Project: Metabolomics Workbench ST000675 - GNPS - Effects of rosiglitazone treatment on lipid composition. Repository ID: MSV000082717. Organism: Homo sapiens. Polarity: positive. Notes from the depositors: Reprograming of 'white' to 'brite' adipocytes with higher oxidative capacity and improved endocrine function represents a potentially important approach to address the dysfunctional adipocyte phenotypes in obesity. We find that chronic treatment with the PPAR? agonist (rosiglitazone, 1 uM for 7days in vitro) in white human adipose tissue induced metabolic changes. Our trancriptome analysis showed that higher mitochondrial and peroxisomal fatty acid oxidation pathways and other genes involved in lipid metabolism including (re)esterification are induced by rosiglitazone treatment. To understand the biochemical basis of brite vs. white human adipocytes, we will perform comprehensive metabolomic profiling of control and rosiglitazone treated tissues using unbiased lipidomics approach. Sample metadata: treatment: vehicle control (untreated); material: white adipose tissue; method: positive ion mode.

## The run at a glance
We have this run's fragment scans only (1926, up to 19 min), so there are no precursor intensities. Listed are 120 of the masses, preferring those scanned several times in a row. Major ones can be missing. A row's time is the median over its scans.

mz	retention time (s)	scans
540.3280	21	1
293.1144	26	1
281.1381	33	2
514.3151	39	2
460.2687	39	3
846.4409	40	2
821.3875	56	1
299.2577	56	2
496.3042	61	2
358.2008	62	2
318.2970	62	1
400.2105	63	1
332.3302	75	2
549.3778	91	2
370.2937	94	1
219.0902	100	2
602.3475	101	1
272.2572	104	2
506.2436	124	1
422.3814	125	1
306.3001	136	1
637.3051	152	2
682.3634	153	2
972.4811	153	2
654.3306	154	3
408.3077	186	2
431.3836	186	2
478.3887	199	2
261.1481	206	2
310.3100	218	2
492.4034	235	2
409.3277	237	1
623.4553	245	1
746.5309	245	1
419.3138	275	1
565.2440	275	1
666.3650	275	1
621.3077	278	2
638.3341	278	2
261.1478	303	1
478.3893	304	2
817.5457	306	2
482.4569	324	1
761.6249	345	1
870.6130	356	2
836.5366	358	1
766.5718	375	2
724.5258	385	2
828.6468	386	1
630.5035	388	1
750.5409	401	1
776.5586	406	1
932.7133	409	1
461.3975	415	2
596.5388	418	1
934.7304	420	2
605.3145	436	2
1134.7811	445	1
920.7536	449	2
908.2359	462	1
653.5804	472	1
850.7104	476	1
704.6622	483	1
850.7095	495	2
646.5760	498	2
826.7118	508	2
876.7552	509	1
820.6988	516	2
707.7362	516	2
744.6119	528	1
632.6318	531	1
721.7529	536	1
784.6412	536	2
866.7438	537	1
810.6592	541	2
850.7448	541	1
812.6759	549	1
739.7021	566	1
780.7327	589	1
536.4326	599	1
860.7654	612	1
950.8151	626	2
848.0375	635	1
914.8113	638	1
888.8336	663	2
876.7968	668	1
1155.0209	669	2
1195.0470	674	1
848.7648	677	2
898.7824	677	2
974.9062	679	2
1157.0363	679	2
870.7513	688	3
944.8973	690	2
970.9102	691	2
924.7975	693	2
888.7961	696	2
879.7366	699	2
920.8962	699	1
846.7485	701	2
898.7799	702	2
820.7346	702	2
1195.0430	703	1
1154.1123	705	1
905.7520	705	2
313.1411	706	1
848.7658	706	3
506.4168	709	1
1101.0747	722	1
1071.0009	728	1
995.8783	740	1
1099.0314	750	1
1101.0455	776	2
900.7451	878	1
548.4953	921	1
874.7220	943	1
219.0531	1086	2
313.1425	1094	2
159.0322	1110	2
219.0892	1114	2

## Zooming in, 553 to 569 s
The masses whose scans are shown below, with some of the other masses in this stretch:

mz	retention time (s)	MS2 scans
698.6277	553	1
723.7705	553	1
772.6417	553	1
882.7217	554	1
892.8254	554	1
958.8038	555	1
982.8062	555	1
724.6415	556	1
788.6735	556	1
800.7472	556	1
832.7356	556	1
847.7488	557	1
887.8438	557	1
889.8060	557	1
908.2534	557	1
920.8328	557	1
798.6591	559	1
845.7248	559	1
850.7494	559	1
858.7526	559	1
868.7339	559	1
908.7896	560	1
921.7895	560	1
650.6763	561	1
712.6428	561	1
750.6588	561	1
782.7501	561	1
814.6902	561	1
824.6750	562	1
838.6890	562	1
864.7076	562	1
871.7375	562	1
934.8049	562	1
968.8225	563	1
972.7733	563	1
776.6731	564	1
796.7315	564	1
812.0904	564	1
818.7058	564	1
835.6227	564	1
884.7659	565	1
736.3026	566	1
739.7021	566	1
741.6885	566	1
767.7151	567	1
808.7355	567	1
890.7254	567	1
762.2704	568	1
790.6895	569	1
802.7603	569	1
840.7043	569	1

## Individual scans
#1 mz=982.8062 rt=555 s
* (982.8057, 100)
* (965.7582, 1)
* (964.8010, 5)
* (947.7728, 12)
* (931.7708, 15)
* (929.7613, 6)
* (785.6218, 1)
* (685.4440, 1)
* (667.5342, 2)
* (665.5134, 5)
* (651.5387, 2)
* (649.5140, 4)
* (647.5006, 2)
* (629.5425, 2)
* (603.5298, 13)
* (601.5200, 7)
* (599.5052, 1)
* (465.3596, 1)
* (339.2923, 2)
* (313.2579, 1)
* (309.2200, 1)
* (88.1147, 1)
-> Losses from the precursor: H2O to 964.8010, H2O + NH3 to 947.7728. Formula: undetermined. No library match.

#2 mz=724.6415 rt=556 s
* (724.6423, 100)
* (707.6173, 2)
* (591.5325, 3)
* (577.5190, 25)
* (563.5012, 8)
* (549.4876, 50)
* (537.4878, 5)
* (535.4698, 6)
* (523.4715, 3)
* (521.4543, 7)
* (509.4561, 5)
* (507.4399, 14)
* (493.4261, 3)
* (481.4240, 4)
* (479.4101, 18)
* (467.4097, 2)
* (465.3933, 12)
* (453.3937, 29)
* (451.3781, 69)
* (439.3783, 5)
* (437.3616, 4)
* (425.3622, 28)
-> [M+NH4]+ of TG 41:1, C44H82O6 (rule-based lipid annotation).
Assigned peaks: 425.3622: C26H49O4+ | 437.3616: C27H49O4+ | 439.3783: C27H51O4+ | 451.3781: C28H51O4+ | 453.3937: C28H53O4+ | 465.3933: C29H53O4+ | 479.4101: C30H55O4+ | 481.4240: C30H57O4+ | 493.4261: C31H57O4+ | 507.4399: C32H59O4+ | 509.4561: C32H61O4+ | 521.4543: C33H61O4+ | 535.4698: C34H63O4+ | 537.4878: C34H65O4+ | 549.4876: C35H65O4+ | 563.5012: C36H67O4+ | 577.5190: C37H69O4+ | 591.5325: C38H71O4+ | 724.6423: C44H86NO6+ (precursor)

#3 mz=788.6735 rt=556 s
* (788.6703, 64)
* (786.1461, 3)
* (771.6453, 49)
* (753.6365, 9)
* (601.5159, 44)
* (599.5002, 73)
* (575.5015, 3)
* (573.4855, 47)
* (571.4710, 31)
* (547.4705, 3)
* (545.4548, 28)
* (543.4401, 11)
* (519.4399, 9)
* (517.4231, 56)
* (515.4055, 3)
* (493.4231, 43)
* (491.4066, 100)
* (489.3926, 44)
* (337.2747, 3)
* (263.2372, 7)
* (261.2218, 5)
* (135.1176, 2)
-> [M+NH4]+ of TG 46:4, C49H86O6 (rule-based lipid annotation). Sum composition; the individual chains are not resolved.
Assigned peaks: 261.2218: C18H29O+ | 263.2372: C18H31O+ | 489.3926: C31H53O4+ | 491.4066: C31H55O4+ | 493.4231: C31H57O4+ | 517.4231: C33H57O4+ | 519.4399: C33H59O4+ | 543.4401: C35H59O4+ | 545.4548: C35H61O4+ | 571.4710: C37H63O4+ | 573.4855: C37H65O4+ | 599.5002: C39H67O4+ | 601.5159: C39H69O4+ | 753.6365: C49H85O5+ | 771.6453: C49H87O6+ | 788.6703: C49H90NO6+ (precursor)

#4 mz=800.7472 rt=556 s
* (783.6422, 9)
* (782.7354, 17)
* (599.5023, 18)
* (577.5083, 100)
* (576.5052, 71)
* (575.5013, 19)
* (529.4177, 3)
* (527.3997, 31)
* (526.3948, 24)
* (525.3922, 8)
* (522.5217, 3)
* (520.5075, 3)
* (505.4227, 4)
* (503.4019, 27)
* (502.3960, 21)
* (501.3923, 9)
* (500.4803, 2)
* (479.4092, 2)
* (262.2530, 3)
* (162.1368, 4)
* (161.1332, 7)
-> Tentative composition C52H98NO4+. This scan alone may not settle the call.

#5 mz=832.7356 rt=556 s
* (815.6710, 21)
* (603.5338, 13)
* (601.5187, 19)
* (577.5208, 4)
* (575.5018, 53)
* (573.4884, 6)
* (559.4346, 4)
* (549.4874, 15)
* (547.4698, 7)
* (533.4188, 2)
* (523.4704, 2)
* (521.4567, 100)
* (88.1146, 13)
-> The ion is C52H98NO6+. Class: Glycerolipids.
Assigned peaks: 521.4567: C33H61O4+ | 547.4698: C35H63O4+ | 549.4874: C35H65O4+ | 573.4884: C37H65O4+ | 575.5018: C37H67O4+ | 577.5208: C37H69O4+ | 601.5187: C39H69O4+ | 603.5338: C39H71O4+

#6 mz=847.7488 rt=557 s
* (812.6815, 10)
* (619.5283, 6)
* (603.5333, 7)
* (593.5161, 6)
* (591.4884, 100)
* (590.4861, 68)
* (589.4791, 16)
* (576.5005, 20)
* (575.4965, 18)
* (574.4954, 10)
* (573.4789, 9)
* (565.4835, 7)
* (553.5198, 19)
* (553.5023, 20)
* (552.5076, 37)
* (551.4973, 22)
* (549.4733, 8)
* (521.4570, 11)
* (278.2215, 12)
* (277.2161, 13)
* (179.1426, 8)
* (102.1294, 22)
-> Tentative composition C53H100NO6+. The selected precursor is its M+1 isotope peak.

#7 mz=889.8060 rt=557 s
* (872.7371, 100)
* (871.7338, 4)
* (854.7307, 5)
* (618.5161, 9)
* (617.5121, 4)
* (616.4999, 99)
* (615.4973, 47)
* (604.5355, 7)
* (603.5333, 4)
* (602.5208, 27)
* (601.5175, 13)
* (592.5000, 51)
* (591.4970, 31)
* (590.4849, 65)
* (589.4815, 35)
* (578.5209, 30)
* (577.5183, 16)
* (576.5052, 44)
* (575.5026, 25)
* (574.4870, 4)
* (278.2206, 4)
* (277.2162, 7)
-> Tentative composition C60H105O4+. Some main peaks are unassigned, so the spectrum may be mixed.

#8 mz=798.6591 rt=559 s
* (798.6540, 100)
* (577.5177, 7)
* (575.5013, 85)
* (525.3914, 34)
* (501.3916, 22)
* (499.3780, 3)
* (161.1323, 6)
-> Tentative composition C50H88NO6+.
Assigned peaks: 161.1323: C12H17+ | 501.3916: C32H53O4+ | 525.3914: C34H53O4+ | 575.5013: C37H67O4+ | 577.5177: C37H69O4+ | 798.6540: C50H88NO6+ (precursor)

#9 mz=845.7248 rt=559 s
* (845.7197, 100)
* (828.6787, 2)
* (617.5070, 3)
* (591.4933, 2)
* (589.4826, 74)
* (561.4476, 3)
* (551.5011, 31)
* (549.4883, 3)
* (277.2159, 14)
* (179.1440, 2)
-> Tentative composition C53H97O7+.
Assigned peaks: 277.2159: C18H29O2+ | 549.4883: C35H65O4+ | 551.5011: C35H67O4+ | 589.4826: C37H65O5+ | 845.7197: C53H97O7+ (precursor)

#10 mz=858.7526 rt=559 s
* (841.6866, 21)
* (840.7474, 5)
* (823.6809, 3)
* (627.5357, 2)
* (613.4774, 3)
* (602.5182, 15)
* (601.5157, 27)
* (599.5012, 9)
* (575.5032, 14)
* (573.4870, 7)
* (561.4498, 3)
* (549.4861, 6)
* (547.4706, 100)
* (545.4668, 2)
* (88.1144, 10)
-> Lipid: TG 51:4 (C54H96O6, [M+NH4]+).
Assigned peaks: 547.4706: C35H63O4+ | 549.4861: C35H65O4+ | 573.4870: C37H65O4+ | 575.5032: C37H67O4+ | 599.5012: C39H67O4+ | 601.5157: C39H69O4+ | 602.5182: C38H68NO4+ | 840.7474: C54H98NO5+

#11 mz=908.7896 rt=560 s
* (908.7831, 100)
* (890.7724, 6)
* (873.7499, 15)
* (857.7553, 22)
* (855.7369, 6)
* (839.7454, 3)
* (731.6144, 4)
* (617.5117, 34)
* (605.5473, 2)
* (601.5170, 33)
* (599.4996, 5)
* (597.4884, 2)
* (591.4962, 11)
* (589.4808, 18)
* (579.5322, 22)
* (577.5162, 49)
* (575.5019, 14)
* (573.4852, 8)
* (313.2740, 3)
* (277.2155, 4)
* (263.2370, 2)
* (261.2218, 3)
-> Formula: undetermined. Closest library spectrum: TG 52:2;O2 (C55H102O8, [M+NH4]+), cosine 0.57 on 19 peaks; too weak to name it.

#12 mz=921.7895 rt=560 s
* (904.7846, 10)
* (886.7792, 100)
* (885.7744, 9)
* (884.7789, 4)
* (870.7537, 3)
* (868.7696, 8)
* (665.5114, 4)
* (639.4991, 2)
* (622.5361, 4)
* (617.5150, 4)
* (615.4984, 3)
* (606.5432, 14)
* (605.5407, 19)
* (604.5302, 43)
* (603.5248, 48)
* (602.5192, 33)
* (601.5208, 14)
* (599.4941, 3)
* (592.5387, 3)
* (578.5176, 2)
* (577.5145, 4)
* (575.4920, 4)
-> Tentative composition C60H105O6+. Another ion of the same compound would help confirm this.

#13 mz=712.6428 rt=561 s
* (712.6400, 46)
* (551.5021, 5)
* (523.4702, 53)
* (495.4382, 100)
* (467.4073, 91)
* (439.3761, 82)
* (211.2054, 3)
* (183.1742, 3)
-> Level 3: TG 40:0 | C43H82O6 | [M+NH4]+. Sum composition; the individual chains are not resolved.
Assigned peaks: 439.3761: C27H51O4+ | 467.4073: C29H55O4+ | 495.4382: C31H59O4+ | 523.4702: C33H63O4+ | 551.5021: C35H67O4+ | 712.6400: C43H86NO6+ (precursor)

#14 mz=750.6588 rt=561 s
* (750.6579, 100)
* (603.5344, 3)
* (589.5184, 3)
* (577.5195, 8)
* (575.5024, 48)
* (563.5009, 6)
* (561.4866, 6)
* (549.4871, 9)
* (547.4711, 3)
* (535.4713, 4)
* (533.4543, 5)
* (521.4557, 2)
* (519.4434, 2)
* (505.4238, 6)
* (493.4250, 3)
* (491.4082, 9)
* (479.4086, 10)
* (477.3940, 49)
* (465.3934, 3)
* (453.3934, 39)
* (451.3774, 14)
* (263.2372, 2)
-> Level 3: TG 43:2 | C46H84O6 | [M+NH4]+.
Assigned peaks: 263.2372: C18H31O+ | 451.3774: C28H51O4+ | 453.3934: C28H53O4+ | 465.3934: C29H53O4+ | 477.3940: C30H53O4+ | 479.4086: C30H55O4+ | 491.4082: C31H55O4+ | 493.4250: C31H57O4+ | 505.4238: C32H57O4+ | 519.4434: C33H59O4+ | 521.4557: C33H61O4+ | 533.4543: C34H61O4+ | 535.4713: C34H63O4+ | 547.4711: C35H63O4+ | 549.4871: C35H65O4+ | 561.4866: C36H65O4+ | 563.5009: C36H67O4+ | 575.5024: C37H67O4+ | 577.5195: C37H69O4+ | 589.5184: C38H69O4+ | 603.5344: C39H71O4+ | 750.6579: C46H88NO6+ (precursor)

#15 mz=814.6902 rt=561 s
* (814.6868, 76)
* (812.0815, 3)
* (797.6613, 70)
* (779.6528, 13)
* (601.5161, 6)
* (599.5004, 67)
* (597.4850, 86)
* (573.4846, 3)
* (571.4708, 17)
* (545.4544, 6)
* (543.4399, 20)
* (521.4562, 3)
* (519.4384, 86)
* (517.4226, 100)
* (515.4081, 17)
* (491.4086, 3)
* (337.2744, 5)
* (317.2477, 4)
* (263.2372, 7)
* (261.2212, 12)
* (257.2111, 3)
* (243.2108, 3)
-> Lipid: TG 48:5 (C51H88O6, [M+NH4]+). Sum composition; the individual chains are not resolved.
Assigned peaks: 261.2212: C18H29O+ | 263.2372: C18H31O+ | 317.2477: C21H33O2+ | 337.2744: C21H37O3+ | 515.4081: C33H55O4+ | 517.4226: C33H57O4+ | 519.4384: C33H59O4+ | 543.4399: C35H59O4+ | 545.4544: C35H61O4+ | 571.4708: C37H63O4+ | 597.4850: C39H65O4+ | 599.5004: C39H67O4+ | 601.5161: C39H69O4+ | 779.6528: C51H87O5+ | 797.6613: C51H89O6+ | 814.6868: C51H92NO6+ (precursor)

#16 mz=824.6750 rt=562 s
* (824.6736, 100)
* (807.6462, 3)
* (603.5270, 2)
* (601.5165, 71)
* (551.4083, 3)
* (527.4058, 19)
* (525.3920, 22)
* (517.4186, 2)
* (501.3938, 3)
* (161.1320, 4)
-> Tentative composition C52H90NO6+.
Assigned peaks: 161.1320: C12H17+ | 501.3938: C32H53O4+ | 525.3920: C34H53O4+ | 527.4058: C34H55O4+ | 551.4083: C36H55O4+ | 601.5165: C39H69O4+ | 824.6736: C52H90NO6+ (precursor)

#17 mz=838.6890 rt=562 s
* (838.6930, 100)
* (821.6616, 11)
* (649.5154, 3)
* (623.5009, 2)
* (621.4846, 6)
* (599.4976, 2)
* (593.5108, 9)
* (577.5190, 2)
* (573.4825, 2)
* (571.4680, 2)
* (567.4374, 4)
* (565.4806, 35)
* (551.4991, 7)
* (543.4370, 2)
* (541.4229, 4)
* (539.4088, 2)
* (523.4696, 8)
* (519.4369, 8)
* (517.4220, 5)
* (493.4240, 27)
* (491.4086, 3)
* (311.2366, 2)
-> triacylglycerol; TG 50:7; C53H88O6; [M+NH4]+.
Assigned peaks: 311.2366: C22H31O+ | 491.4086: C31H55O4+ | 493.4240: C31H57O4+ | 517.4220: C33H57O4+ | 519.4369: C33H59O4+ | 523.4696: C33H63O4+ | 539.4088: C35H55O4+ | 541.4229: C35H57O4+ | 543.4370: C35H59O4+ | 565.4806: C35H65O5+ | 567.4374: C37H59O4+ | 571.4680: C37H63O4+ | 577.5190: C37H69O4+ | 593.5108: C37H69O5+ | 621.4846: C41H65O4+ | 623.5009: C41H67O4+ | 649.5154: C43H69O4+ | 821.6616: C53H89O6+ | 838.6930: C53H92NO6+ (precursor)

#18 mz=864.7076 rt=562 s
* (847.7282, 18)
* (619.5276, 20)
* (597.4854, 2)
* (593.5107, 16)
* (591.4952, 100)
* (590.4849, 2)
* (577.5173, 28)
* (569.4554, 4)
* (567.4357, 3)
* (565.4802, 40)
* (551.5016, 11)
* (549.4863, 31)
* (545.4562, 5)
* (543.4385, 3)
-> Tentative composition C55H94NO6+.
Assigned peaks: 545.4562: C35H61O4+ | 549.4863: C35H65O4+ | 551.5016: C35H67O4+ | 565.4802: C35H65O5+ | 577.5173: C37H69O4+ | 591.4952: C37H67O5+ | 593.5107: C37H69O5+ | 619.5276: C39H71O5+

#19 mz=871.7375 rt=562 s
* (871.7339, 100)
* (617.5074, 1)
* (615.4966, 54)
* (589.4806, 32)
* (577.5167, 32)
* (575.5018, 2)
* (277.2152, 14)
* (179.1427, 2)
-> Tentative composition C55H99O7+.
Assigned peaks: 277.2152: C18H29O2+ | 577.5167: C37H69O4+ | 589.4806: C37H65O5+ | 615.4966: C39H67O5+ | 871.7339: C55H99O7+ (precursor)

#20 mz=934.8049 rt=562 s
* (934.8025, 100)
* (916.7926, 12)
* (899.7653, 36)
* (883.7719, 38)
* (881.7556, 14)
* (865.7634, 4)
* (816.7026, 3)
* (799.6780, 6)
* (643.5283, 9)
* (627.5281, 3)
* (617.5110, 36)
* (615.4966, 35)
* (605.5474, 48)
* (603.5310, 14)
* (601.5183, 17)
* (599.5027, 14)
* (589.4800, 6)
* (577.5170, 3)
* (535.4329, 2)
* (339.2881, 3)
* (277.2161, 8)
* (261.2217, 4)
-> The ion is C57H108NO8+. Class: Glycerolipids.
Assigned peaks: 261.2217: C18H29O+ | 277.2161: C18H29O2+ | 339.2881: C21H39O3+ | 535.4329: C33H59O5+ | 577.5170: C37H69O4+ | 589.4800: C37H65O5+ | 601.5183: C39H69O4+ | 603.5310: C39H71O4+ | 605.5474: C39H73O4+ | 617.5110: C39H69O5+ | 816.7026: C51H94NO6+ | 881.7556: C57H101O6+ | 899.7653: C57H103O7+ | 916.7926: C57H106NO7+ | 934.8025: C57H108NO8+ (precursor)

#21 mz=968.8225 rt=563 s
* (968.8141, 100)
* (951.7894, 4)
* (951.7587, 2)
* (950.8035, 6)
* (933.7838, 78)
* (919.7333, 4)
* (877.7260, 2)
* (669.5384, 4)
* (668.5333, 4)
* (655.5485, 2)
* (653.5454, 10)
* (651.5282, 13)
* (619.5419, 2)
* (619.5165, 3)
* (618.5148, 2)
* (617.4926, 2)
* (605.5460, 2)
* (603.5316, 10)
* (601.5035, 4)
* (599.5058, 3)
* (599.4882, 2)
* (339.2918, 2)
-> Tentative composition C61H108NO7+. The selected precursor is its M+2 isotope peak.

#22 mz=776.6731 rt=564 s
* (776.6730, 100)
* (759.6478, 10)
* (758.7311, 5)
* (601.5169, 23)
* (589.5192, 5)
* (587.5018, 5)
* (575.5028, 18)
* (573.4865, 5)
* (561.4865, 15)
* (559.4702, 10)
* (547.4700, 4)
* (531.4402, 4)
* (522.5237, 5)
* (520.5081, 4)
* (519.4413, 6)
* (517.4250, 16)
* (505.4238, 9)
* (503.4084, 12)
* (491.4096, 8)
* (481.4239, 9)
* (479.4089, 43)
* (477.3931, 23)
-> [M+NH4]+ of TG 45:3, C48H86O6 (rule-based lipid annotation).
Assigned peaks: 477.3931: C30H53O4+ | 479.4089: C30H55O4+ | 481.4239: C30H57O4+ | 491.4096: C31H55O4+ | 503.4084: C32H55O4+ | 505.4238: C32H57O4+ | 517.4250: C33H57O4+ | 519.4413: C33H59O4+ | 520.5081: C34H66NO2+ | 522.5237: C34H68NO2+ | 531.4402: C34H59O4+ | 547.4700: C35H63O4+ | 559.4702: C36H63O4+ | 561.4865: C36H65O4+ | 573.4865: C37H65O4+ | 575.5028: C37H67O4+ | 587.5018: C38H67O4+ | 589.5192: C38H69O4+ | 601.5169: C39H69O4+ | 759.6478: C48H87O6+ | 776.6730: C48H90NO6+ (precursor)

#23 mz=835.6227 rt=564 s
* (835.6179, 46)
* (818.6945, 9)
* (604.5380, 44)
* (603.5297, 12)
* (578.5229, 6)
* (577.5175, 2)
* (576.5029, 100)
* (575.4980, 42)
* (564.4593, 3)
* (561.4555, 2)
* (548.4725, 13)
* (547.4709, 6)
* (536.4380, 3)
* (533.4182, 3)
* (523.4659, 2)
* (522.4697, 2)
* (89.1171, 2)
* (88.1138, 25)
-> Elutes with scan 15, and the two masses fit one molecule, C51H88O6, as [M+NH4]+ there and [M+K]+ here. So this ion is probably C51H88KO6+.
Assigned peaks: 547.4709: C35H63O4+ | 548.4725: C37H65K+• | 575.4980: C39H68K+ | 576.5029: C39H69K+• | 603.5297: C41H72K+ | 604.5380: C41H73K+• | 835.6179: C51H88KO6+ (precursor)

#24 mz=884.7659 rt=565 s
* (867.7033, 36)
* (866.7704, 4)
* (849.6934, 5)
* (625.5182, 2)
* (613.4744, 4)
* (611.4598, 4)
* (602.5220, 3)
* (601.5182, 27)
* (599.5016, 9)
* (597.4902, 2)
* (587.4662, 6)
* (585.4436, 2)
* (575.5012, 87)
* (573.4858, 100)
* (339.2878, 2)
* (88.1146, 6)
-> [M+NH4]+ of TG 53:5, C56H98O6 (rule-based lipid annotation).
Assigned peaks: 573.4858: C37H65O4+ | 575.5012: C37H67O4+ | 587.4662: C37H63O5+ | 599.5016: C39H67O4+ | 601.5182: C39H69O4+

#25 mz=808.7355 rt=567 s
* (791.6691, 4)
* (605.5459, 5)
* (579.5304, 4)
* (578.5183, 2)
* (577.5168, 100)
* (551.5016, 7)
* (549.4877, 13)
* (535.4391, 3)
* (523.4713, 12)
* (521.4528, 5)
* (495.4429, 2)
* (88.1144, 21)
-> The ion is C50H98NO6+.
Assigned peaks: 521.4528: C33H61O4+ | 523.4713: C33H63O4+ | 549.4877: C35H65O4+ | 551.5016: C35H67O4+ | 577.5168: C37H69O4+ | 579.5304: C37H71O4+ | 605.5459: C39H73O4+

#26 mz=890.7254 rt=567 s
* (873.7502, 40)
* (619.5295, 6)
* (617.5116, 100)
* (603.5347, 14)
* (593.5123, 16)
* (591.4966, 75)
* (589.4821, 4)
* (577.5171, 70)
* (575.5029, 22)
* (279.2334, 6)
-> Tentative composition C57H96NO6+.
Assigned peaks: 279.2334: C18H31O2+ | 575.5029: C37H67O4+ | 577.5171: C37H69O4+ | 591.4966: C37H67O5+ | 593.5123: C37H69O5+ | 603.5347: C39H71O4+ | 617.5116: C39H69O5+ | 619.5295: C39H71O5+

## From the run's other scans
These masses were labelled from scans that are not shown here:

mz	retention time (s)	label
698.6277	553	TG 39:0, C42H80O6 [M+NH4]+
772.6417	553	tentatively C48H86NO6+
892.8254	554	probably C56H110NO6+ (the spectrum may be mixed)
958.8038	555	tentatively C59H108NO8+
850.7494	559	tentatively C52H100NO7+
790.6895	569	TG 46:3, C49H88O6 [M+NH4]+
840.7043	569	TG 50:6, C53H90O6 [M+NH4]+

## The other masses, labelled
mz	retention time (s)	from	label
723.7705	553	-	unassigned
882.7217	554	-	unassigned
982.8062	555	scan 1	unassigned
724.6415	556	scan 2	TG 41:1, C44H82O6 [M+NH4]+
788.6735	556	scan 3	TG 46:4, C49H86O6 [M+NH4]+
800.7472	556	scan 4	tentatively C52H98NO4+
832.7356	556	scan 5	C52H98NO6+
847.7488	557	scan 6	perhaps an isotope peak of C53H100NO6+
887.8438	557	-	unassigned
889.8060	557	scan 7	tentatively C60H105O4+ (the spectrum may be mixed)
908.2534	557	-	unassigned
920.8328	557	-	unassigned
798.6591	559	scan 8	tentatively C50H88NO6+
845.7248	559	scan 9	tentatively C53H97O7+
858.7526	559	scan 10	TG 51:4, C54H96O6 [M+NH4]+
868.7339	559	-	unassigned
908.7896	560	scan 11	unassigned
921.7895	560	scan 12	tentatively C60H105O6+
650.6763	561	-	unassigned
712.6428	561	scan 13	TG 40:0, C43H82O6 [M+NH4]+
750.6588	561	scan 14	TG 43:2, C46H84O6 [M+NH4]+
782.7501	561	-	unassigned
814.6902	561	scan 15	TG 48:5, C51H88O6 [M+NH4]+
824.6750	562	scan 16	tentatively C52H90NO6+
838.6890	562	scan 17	TG 50:7, C53H88O6 [M+NH4]+
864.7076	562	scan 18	tentatively C55H94NO6+
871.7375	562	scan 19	tentatively C55H99O7+
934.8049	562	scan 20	C57H108NO8+
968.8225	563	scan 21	perhaps an isotope peak of C61H108NO7+
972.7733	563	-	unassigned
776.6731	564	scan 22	TG 45:3, C48H86O6 [M+NH4]+
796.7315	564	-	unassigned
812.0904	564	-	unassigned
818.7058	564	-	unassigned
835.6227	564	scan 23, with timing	probably [M+K]+ of the molecule that gives 814.6902 (TG 48:5)
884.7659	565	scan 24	TG 53:5, C56H98O6 [M+NH4]+
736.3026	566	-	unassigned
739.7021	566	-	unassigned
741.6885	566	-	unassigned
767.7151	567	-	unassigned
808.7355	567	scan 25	C50H98NO6+
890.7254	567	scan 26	tentatively C57H96NO6+
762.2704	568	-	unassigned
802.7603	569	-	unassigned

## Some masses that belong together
- At 561 s, 2 masses probably come from one molecule, TG 48:5 (C51H88O6): 814.6902 [M+NH4]+ and 835.6227 [M+K]+.